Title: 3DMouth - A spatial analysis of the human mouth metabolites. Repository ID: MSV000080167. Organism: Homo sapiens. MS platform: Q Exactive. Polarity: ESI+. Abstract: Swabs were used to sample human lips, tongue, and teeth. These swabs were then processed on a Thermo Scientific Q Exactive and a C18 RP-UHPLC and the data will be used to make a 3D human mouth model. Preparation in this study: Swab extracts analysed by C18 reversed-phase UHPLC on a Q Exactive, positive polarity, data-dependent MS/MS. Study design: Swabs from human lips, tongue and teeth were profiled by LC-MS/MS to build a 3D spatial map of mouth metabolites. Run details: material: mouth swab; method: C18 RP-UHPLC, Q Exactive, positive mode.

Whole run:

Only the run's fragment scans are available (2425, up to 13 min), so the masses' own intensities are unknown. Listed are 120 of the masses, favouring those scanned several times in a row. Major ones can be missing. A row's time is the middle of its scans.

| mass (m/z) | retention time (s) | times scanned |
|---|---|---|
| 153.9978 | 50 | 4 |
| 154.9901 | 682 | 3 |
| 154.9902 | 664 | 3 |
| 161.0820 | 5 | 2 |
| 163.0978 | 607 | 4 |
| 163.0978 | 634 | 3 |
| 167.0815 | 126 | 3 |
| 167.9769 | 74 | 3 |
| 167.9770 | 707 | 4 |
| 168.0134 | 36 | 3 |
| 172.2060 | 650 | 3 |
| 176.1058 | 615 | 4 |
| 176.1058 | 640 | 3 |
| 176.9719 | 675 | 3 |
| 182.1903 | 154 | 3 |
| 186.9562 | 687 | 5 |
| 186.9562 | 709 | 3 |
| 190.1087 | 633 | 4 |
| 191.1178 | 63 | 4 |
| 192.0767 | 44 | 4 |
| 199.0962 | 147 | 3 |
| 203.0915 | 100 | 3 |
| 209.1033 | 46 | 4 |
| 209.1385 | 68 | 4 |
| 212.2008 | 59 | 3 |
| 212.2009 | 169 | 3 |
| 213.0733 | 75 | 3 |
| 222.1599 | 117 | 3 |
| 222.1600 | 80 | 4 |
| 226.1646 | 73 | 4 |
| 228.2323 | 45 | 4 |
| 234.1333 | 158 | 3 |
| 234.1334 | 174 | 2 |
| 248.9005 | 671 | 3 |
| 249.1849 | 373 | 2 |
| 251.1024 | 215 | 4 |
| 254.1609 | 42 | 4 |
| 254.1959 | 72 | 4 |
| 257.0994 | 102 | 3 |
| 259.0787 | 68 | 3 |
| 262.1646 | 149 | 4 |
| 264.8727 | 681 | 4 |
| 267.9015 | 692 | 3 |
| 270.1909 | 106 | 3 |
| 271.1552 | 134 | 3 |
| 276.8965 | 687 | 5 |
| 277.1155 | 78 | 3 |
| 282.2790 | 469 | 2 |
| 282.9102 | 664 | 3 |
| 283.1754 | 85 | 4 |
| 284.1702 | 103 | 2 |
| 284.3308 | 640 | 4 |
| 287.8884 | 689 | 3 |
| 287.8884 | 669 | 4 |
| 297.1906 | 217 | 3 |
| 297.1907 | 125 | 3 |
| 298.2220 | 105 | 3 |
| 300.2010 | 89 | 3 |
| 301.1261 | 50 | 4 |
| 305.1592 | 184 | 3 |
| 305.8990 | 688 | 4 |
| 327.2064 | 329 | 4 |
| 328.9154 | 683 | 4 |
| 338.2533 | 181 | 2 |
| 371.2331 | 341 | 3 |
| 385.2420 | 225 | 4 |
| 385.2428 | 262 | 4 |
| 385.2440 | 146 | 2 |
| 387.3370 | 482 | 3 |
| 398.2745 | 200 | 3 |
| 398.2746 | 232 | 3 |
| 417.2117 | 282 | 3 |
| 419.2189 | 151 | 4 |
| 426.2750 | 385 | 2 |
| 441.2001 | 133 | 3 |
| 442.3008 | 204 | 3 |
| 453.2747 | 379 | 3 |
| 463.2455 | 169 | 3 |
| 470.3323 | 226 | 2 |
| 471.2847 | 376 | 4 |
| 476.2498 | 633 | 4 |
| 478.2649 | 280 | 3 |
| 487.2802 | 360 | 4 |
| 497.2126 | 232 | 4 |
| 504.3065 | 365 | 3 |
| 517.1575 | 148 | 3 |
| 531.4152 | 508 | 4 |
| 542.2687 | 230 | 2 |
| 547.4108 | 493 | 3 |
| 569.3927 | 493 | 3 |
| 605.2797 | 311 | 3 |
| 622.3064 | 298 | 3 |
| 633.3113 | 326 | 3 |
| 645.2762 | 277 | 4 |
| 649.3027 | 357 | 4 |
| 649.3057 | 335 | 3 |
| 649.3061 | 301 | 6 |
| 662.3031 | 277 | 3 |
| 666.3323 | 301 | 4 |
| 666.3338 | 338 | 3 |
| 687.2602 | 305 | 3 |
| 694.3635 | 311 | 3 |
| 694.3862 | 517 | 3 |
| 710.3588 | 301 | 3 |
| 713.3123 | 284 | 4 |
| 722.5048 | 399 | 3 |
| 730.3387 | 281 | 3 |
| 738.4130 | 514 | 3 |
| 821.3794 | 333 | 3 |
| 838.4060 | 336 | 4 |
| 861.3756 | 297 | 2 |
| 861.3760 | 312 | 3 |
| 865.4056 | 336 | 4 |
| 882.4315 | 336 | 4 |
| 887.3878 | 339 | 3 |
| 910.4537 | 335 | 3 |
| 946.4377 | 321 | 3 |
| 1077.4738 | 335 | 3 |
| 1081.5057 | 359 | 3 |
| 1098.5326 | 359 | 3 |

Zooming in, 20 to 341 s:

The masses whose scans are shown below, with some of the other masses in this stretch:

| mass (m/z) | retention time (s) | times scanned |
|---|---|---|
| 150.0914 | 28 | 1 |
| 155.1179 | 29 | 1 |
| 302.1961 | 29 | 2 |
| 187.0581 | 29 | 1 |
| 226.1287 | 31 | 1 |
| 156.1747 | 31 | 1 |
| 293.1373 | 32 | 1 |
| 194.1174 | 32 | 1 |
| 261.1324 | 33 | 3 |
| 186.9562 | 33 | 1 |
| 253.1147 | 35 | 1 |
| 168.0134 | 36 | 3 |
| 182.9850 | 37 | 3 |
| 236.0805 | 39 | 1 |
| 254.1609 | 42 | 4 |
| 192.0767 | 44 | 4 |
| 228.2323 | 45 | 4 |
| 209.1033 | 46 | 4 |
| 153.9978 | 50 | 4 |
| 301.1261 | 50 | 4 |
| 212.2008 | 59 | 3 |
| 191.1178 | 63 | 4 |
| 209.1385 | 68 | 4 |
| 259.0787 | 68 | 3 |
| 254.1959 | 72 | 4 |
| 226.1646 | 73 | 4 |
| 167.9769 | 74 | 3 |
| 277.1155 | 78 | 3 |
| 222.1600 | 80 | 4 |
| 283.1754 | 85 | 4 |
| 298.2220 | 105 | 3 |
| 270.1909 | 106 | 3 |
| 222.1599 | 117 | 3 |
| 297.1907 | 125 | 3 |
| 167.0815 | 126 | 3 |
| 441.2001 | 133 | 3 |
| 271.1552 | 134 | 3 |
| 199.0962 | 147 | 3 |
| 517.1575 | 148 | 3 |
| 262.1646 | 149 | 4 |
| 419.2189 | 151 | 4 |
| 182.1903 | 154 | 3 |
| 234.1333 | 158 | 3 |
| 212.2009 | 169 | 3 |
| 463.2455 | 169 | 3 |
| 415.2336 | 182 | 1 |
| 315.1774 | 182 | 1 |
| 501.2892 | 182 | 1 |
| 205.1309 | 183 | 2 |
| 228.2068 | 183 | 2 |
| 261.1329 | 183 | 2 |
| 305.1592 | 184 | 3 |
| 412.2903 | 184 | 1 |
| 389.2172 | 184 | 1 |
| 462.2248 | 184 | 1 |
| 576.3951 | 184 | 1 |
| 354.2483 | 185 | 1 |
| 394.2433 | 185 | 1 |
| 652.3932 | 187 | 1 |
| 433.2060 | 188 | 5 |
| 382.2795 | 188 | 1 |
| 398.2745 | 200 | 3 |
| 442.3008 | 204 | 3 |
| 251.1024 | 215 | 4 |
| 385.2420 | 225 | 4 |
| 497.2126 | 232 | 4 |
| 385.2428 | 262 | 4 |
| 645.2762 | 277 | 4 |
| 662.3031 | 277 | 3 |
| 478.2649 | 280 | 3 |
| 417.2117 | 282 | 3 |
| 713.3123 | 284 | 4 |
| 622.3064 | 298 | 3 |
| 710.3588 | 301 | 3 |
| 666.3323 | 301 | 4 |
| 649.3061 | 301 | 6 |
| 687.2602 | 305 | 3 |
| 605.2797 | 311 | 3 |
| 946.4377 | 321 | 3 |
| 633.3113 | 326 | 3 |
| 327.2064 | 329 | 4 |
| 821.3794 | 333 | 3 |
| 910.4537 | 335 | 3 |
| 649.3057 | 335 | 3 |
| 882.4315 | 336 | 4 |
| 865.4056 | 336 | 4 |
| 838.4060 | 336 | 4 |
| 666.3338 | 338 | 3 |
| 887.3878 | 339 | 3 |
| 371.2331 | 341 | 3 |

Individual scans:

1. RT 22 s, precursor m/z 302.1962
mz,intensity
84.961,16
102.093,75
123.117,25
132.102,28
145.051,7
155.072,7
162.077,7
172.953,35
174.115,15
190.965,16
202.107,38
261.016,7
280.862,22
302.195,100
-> Best ion formula, uncertain: C15H28NO5+. (p = 0.54).
Assigned peaks: 302.195 precursor | 202.107 C9H16NO4+ | 162.077 C6H12NO4+ | 145.051 C6H9O4+ | 132.102 C6H14NO2+ | 123.117 C9H15+ | 102.093 C5H12NO+

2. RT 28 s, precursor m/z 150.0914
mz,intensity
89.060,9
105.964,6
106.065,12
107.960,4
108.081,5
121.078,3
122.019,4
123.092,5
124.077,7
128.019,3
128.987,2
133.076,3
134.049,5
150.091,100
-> Likely formula C9H11NO ([M+H]+, ion C9H12NO+).

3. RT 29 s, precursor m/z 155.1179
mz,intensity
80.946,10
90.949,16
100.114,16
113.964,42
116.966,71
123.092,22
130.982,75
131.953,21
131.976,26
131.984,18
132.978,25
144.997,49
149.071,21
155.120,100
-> Likely formula C8H14N2O ([M+H]+, ion C8H15N2O+). Much of the strong signal is not assigned to this ion.

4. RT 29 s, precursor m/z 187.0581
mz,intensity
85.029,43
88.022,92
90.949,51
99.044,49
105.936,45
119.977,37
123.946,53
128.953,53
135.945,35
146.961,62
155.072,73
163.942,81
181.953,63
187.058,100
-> Best ion formula, uncertain: C6H12NaO5+. This scan alone may not settle the call. Much of the strong signal is not assigned to this ion.

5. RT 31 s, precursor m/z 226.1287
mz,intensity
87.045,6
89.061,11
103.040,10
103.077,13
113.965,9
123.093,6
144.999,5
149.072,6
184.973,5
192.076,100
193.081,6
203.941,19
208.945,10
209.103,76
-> Best ion formula, uncertain: C9H16N5O2+. Much of the strong signal is not assigned to this ion.

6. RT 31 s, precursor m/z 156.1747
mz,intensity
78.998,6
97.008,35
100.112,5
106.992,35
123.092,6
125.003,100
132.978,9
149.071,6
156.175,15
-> The ion is C10H22N+. Much of the strong signal is not assigned to this ion.

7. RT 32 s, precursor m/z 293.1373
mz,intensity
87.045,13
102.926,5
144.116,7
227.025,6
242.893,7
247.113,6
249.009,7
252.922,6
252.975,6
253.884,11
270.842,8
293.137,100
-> The ion is C15H18N4NaO+. This ion alone may not settle the call.

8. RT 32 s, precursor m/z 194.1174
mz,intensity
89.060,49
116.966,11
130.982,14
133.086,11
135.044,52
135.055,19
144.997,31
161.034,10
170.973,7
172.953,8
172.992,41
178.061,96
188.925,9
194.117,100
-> Best ion formula, uncertain: C11H16NO2+. Much of the strong signal is not assigned to this ion.

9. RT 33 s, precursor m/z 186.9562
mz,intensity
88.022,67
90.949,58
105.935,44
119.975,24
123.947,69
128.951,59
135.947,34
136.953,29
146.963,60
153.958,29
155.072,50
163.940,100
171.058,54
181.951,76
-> Reads as inorganic or metal-containing ion. This scan alone may not settle the call. (p = 0.78)

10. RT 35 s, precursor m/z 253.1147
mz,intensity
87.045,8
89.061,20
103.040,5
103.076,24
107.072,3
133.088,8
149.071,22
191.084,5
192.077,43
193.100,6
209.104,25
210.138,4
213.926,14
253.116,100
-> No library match. Formula: undetermined. Low-mass fragments fit 89.061 C4H9O2+, 87.045 C4H7O2+. Possible markers: 89.061 (polyethylene glycol unit).

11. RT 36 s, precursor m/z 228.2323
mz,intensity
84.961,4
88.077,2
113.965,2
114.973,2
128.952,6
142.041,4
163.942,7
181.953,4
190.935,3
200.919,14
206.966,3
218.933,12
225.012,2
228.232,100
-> Reads as inorganic or metal-containing ion. (p = 0.80)

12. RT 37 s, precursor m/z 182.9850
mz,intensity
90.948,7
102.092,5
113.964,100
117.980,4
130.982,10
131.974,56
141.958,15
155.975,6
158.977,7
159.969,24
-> Reads as inorganic or metal-containing ion. (p = 0.80)

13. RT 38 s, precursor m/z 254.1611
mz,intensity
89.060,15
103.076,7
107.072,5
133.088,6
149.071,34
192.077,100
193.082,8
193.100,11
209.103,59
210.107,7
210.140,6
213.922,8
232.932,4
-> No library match. Formula: undetermined. Precursor loses C2H7N to 209.103. Low-mass fragments fit 89.060 C4H9O2+.

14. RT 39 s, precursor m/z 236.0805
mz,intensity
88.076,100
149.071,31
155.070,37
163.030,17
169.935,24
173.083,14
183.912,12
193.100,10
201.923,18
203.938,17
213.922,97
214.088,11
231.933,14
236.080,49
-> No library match. Formula: undetermined. Low-mass fragments fit 88.076 C4H10NO+.

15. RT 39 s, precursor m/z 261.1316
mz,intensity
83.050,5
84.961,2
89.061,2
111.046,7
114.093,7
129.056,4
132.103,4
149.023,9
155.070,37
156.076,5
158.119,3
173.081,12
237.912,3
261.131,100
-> Probably not a sample metabolite as such: magnesium adduct ion, MgC12H19N3O2+. (p = 0.65)

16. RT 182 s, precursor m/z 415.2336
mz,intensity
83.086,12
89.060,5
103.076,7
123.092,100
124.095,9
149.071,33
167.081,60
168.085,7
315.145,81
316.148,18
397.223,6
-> Best ion formula, uncertain: C22H31N4O4+. (p = 0.78).
Assigned peaks: 397.223 C22H29N4O3+ loss of H2O | 315.145 C16H19N4O3+ | 167.081 C8H11N2O2+ | 149.071 C8H9N2O+ | 123.092 C7H11N2+ | 103.076 C5H11O2+ | 83.086 C6H11+

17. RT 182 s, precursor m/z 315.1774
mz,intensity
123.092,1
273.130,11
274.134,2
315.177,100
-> Best ion formula, uncertain: C14H28NaO6+. (p = 0.54).
Assigned peaks: 315.177 precursor | 273.130 C11H22NaO6+ loss of C3H6

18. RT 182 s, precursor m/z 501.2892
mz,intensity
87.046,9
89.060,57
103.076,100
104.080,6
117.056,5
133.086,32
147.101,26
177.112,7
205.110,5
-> Best ion formula, uncertain: C22H45O12+. This ion alone may not settle the call. (p = 0.86).
Assigned peaks: 205.110 C9H17O5+ | 177.112 C8H17O4+ | 147.101 C7H15O3+ | 117.056 C5H9O3+ | 103.076 C5H11O2+ | 89.060 C4H9O2+ | 87.046 C4H7O2+

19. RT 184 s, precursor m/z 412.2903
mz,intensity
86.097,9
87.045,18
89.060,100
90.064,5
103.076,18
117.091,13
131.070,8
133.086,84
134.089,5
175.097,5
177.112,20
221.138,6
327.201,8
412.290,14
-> Best ion formula, uncertain: C19H42NO8+. (p = 0.76).
Assigned peaks: 412.290 precursor | 327.201 C14H31O8+ loss of C5H11N | 221.138 C10H21O5+ | 177.112 C8H17O4+ | 175.097 C8H15O4+ | 131.070 C6H11O3+ | 117.091 C6H13O2+ | 103.076 C5H11O2+ | 89.060 C4H9O2+ | 87.045 C4H7O2+

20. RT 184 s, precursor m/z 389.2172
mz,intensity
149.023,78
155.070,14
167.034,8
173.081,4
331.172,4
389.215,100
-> Likely formula C17H34O8 ([M+Na]+, ion C17H34NaO8+). (p = 0.86). Class: Organooxygen compounds. This ion alone may not settle the call.
Assigned peaks: 389.215 precursor | 331.172 C14H28NaO7+ loss of C3H6O | 149.023 C8H5O3+

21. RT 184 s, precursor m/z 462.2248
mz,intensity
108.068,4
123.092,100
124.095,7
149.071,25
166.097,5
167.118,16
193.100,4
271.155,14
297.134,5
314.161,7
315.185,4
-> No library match. Ranked ion formulas (unconfirmed): C23H32N3O7+ 0.17.

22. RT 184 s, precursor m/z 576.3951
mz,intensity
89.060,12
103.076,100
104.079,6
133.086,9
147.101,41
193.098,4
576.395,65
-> Likely formula C26H54O12 ([M+NH4]+, ion C26H58NO12+). (p = 0.76).
Candidates for C26H54O12 [M+NH4]+, with the chance of each: COCCOCCOCCOCCOCCOCCOCCOCCOCCOCCOCCOC(C)C: 47% | CCCOCCOCCOCCOCCOCCOCCOCCOCCOCCOCCOCCOC: 10% | CCOCCOCCOCCOCCOCCOCCOCCOCCOCCOCCOCCOCC: 3% | none of these: 40%
Assigned peaks: 576.395 precursor | 147.101 C7H15O3+ | 103.076 C5H11O2+ | 89.060 C4H9O2+

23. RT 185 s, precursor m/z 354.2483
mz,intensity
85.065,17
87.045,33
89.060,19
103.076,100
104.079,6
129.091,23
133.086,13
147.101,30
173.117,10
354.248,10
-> Likely formula C16H32O7 ([M+NH4]+, ion C16H36NO7+). (p = 0.88). Class: Organooxygen compounds.
Assigned peaks: 354.248 precursor | 173.117 C9H17O3+ | 147.101 C7H15O3+ | 129.091 C7H13O2+ | 103.076 C5H11O2+ | 89.060 C4H9O2+ | 87.045 C4H7O2+ | 85.065 C5H9O+

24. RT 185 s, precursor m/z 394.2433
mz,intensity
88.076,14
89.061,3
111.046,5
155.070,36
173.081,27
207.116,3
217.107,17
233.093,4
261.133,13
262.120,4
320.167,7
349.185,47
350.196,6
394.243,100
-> Best ion formula, uncertain: C18H36NO8+. This scan alone may not settle the call. (p = 0.78).
Assigned peaks: 394.243 precursor | 349.185 C16H29O8+ loss of C2H7N | 261.133 C12H21O6+ | 217.107 C10H17O5+ | 207.116 C16H15+ | 173.081 C8H13O4+ | 111.046 C6H7O2+ | 89.061 C4H9O2+ | 88.076 C4H10NO+

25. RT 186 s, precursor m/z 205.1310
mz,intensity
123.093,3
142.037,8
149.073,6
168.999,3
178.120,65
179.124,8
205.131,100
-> The ion is C10H18N2NaO+. This scan alone may not settle the call. (p = 0.93).
Assigned peaks: 205.131 precursor | 178.120 C9H17NNaO+ loss of HCN | 123.093 C7H11N2+ loss of C3H7NaO

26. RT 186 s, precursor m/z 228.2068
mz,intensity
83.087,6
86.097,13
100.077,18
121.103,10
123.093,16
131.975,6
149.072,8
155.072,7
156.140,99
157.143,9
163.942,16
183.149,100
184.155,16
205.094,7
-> Best ion formula, uncertain: C12H26N3O+. (p = 0.55).
Assigned peaks: 183.149 C10H19N2O+ loss of C2H7N | 156.140 C9H18NO+ loss of C3H8N2 | 123.093 C7H11N2+ | 121.103 C9H13+ | 100.077 C5H10NO+ | 86.097 C5H12N+ | 83.087 C6H11+

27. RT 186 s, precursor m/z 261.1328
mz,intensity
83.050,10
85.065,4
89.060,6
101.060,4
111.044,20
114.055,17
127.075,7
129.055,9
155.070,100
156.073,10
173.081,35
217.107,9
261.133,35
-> Probably not a sample metabolite as such: magnesium adduct ion, MgC12H19N3O2+. (p = 0.65)

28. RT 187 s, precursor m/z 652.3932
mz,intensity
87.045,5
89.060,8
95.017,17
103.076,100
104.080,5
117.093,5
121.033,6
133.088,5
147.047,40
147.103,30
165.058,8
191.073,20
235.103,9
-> Best ion formula, uncertain: C28H62NO13S+. (p = 0.53).
Assigned peaks: 191.073 C8H15O3S+ | 165.058 C6H13O3S+ | 147.103 C7H15O3+ | 147.047 C6H11O2S+ | 121.033 C4H9O2S+ | 117.093 C6H13O2+ | 103.076 C5H11O2+ | 95.017 C2H7O2S+ | 89.060 C4H9O2+ | 87.045 C4H7O2+

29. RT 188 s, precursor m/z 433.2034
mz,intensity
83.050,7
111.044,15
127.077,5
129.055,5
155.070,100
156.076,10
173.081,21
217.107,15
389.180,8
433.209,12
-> Tentatively 1,4,7,14,17,20-hexaoxacyclohexacosane-8,13,21,26-tetrone, O=C1CCCCC(=O)OCCOCCOC(=O)CCCCC(=O)OCCOCCO1 (C20H32O10, [M+H]+). (p = 0.67).
Candidates for C20H32O10 [M+H]+, with the chance of each: 1,4,7,14,17,20-hexaoxacyclohexacosane-8,13,21,26-tetrone, O=C1CCCCC(=O)OCCOCCOC(=O)CCCCC(=O)OCCOCCO1: 67% | none of these: 33%
Assigned peaks: 433.209 precursor | 389.180 C18H29O9+ loss of C2H4O | 217.107 C10H17O5+ | 173.081 C8H13O4+ | 129.055 C6H9O3+ | 127.077 C7H11O2+ | 111.044 C6H7O2+ | 83.050 C5H7O+

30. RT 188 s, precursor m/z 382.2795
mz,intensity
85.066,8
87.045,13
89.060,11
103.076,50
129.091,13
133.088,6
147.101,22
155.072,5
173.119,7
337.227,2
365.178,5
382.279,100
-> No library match. Ranked ion formulas (unconfirmed): C18H40NO7+ 0.54. Under C18H40NO7+: peaks explained: 337.227 C16H33O7+, 173.119 C9H17O3+, 147.101 C7H15O3+, 129.091 C7H13O2+, 103.076 C5H11O2+, 89.060 C4H9O2+, 87.045 C4H7O2+, 85.066 C5H9O+.

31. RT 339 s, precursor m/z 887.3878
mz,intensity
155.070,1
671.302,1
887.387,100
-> Likely formula C40H64O20 ([M+Na]+, ion C40H64NaO20+). This ion alone may not settle the call. (p = 0.85).
Assigned peaks: 887.387 precursor | 671.302 C25H51O20+

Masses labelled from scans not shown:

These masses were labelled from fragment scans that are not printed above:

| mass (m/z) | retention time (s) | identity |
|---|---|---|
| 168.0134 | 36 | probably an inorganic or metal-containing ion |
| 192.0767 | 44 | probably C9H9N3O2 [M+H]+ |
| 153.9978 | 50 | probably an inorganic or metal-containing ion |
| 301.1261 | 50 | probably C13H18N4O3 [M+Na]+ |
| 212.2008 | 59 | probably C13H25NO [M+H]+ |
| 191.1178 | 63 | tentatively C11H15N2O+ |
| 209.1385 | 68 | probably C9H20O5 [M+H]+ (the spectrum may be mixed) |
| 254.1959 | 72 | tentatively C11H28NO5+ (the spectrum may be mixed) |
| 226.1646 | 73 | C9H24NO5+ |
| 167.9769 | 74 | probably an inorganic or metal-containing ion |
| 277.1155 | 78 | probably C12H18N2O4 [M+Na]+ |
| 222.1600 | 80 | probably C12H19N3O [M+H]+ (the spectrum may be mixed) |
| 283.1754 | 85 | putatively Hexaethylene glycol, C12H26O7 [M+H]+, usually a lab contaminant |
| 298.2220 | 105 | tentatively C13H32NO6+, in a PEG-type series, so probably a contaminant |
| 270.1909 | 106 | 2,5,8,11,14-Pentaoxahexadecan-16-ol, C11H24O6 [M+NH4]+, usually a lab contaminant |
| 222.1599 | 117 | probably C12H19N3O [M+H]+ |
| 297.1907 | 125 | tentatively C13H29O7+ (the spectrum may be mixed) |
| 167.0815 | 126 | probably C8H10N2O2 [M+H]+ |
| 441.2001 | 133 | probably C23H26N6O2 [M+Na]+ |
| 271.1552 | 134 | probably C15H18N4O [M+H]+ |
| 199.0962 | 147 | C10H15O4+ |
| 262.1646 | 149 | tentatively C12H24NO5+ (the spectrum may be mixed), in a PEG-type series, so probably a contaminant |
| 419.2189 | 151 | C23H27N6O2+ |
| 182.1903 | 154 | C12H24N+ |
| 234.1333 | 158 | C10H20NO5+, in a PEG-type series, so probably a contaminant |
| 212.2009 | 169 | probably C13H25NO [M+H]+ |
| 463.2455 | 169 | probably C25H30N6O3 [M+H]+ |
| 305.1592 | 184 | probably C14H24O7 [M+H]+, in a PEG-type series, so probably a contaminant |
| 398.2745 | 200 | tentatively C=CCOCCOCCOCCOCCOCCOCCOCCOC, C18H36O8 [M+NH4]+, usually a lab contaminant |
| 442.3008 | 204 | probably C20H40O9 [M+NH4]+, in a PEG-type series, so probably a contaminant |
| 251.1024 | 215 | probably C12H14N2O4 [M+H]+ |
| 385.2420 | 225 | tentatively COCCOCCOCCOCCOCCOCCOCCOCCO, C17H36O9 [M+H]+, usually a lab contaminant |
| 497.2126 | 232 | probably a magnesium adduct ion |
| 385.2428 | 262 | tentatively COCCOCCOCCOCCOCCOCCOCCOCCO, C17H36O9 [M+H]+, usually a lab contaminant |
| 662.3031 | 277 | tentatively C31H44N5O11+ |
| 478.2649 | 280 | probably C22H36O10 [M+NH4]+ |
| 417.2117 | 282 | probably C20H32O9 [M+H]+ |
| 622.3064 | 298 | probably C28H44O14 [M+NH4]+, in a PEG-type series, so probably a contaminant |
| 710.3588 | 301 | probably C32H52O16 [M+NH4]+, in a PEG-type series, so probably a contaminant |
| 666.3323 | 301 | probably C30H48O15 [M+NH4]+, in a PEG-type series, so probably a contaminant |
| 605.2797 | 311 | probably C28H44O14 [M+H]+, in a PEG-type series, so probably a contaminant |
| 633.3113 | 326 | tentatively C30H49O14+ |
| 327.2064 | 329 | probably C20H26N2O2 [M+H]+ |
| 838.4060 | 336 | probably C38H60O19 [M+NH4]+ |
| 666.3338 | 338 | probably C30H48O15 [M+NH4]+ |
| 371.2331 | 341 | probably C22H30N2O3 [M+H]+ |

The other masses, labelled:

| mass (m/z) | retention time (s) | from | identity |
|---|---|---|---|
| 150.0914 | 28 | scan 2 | probably C9H11NO [M+H]+ |
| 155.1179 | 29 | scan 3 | probably C8H14N2O [M+H]+ (the spectrum may be mixed) |
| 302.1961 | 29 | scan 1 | tentatively C15H28NO5+ |
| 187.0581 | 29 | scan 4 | tentatively C6H12NaO5+ (the spectrum may be mixed) |
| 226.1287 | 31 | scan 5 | tentatively C9H16N5O2+ (the spectrum may be mixed) |
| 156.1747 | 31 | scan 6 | probably C10H22N+ (the spectrum may be mixed) |
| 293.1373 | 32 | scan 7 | probably C15H18N4NaO+ |
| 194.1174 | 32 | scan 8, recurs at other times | tentatively C11H16NO2+ (the spectrum may be mixed) (perhaps background, or a peak's tail) |
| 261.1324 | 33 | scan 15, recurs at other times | probably a magnesium adduct ion (perhaps background, or a peak's tail) |
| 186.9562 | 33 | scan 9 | probably an inorganic or metal-containing ion |
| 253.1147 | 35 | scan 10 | unknown |
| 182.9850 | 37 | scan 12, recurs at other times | probably an inorganic or metal-containing ion (perhaps background, or a peak's tail) |
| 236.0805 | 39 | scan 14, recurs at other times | unknown (perhaps background, or a peak's tail) |
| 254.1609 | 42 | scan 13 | unknown |
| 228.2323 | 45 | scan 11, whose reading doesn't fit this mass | unknown |
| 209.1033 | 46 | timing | probably [M+NH4]+ of the molecule that gives 192.0767 (C9H9N3O2) |
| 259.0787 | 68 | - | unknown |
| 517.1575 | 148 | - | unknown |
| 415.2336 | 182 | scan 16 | tentatively C22H31N4O4+ |
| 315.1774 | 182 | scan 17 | tentatively C14H28NaO6+ |
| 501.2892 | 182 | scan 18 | tentatively C22H45O12+ |
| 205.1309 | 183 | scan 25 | probably C10H18N2NaO+ |
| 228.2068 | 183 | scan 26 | tentatively C12H26N3O+ |
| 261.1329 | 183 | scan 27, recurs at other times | probably a magnesium adduct ion (perhaps background, or a peak's tail) |
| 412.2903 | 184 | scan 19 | tentatively C19H42NO8+ |
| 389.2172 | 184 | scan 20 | probably C17H34O8 [M+Na]+ |
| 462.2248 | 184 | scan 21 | unknown |
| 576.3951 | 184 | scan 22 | probably C26H54O12 [M+NH4]+ |
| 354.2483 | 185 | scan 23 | probably C16H32O7 [M+NH4]+, in a PEG-type series, so probably a contaminant |
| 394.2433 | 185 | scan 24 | tentatively C18H36NO8+, in a PEG-type series, so probably a contaminant |
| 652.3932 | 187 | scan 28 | tentatively C28H62NO13S+ |
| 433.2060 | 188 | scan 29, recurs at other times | tentatively 1,4,7,14,17,20-hexaoxacyclohexacosane-8,13,21,26-tetrone, C20H32O10 [M+H]+, usually a lab contaminant (perhaps background, or a peak's tail) |
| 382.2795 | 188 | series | likely an ethoxylated polymer, one of a series with steps of C2H4O |
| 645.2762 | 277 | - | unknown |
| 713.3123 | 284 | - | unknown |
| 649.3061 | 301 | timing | probably [M+H]+ of the molecule that gives 666.3323 (C30H48O15), in a PEG-type series, so probably a contaminant |
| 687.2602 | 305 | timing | probably [M+K]+ of the molecule that gives 666.3323 (C30H48O15), in a PEG-type series, so probably a contaminant |
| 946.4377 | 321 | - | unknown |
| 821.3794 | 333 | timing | probably [M+H]+ of the molecule that gives 838.4060 (C38H60O19) |
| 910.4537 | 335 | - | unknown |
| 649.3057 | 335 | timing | probably [M+H]+ of the molecule that gives 666.3338 (C30H48O15) |
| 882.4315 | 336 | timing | probably [M+NH4]+ of the molecule that gives 887.3878 (C40H64O20) |
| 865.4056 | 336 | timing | probably [M+H]+ of the molecule that gives 887.3878 (C40H64O20) |
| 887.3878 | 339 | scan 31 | probably C40H64O20 [M+Na]+ |

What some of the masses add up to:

- At 44 s, 2 masses probably come from one molecule, C9H9N3O2: 192.0767 [M+H]+ and 209.1033 [M+NH4]+.
- At 301 s, 3 masses probably come from one molecule, C30H48O15, in a PEG-type series, so probably a contaminant: 666.3323 [M+NH4]+, 649.3061 [M+H]+ and 687.2602 [M+K]+.
- At 336 s, 2 masses probably come from one molecule, C38H60O19: 838.4060 [M+NH4]+ and 821.3794 [M+H]+.
- At 338 s, 2 masses probably come from one molecule, C30H48O15: 666.3338 [M+NH4]+ and 649.3057 [M+H]+.
- At 339 s, 3 masses probably come from one molecule, C40H64O20: 887.3878 [M+Na]+, 865.4056 [M+H]+ and 882.4315 [M+NH4]+.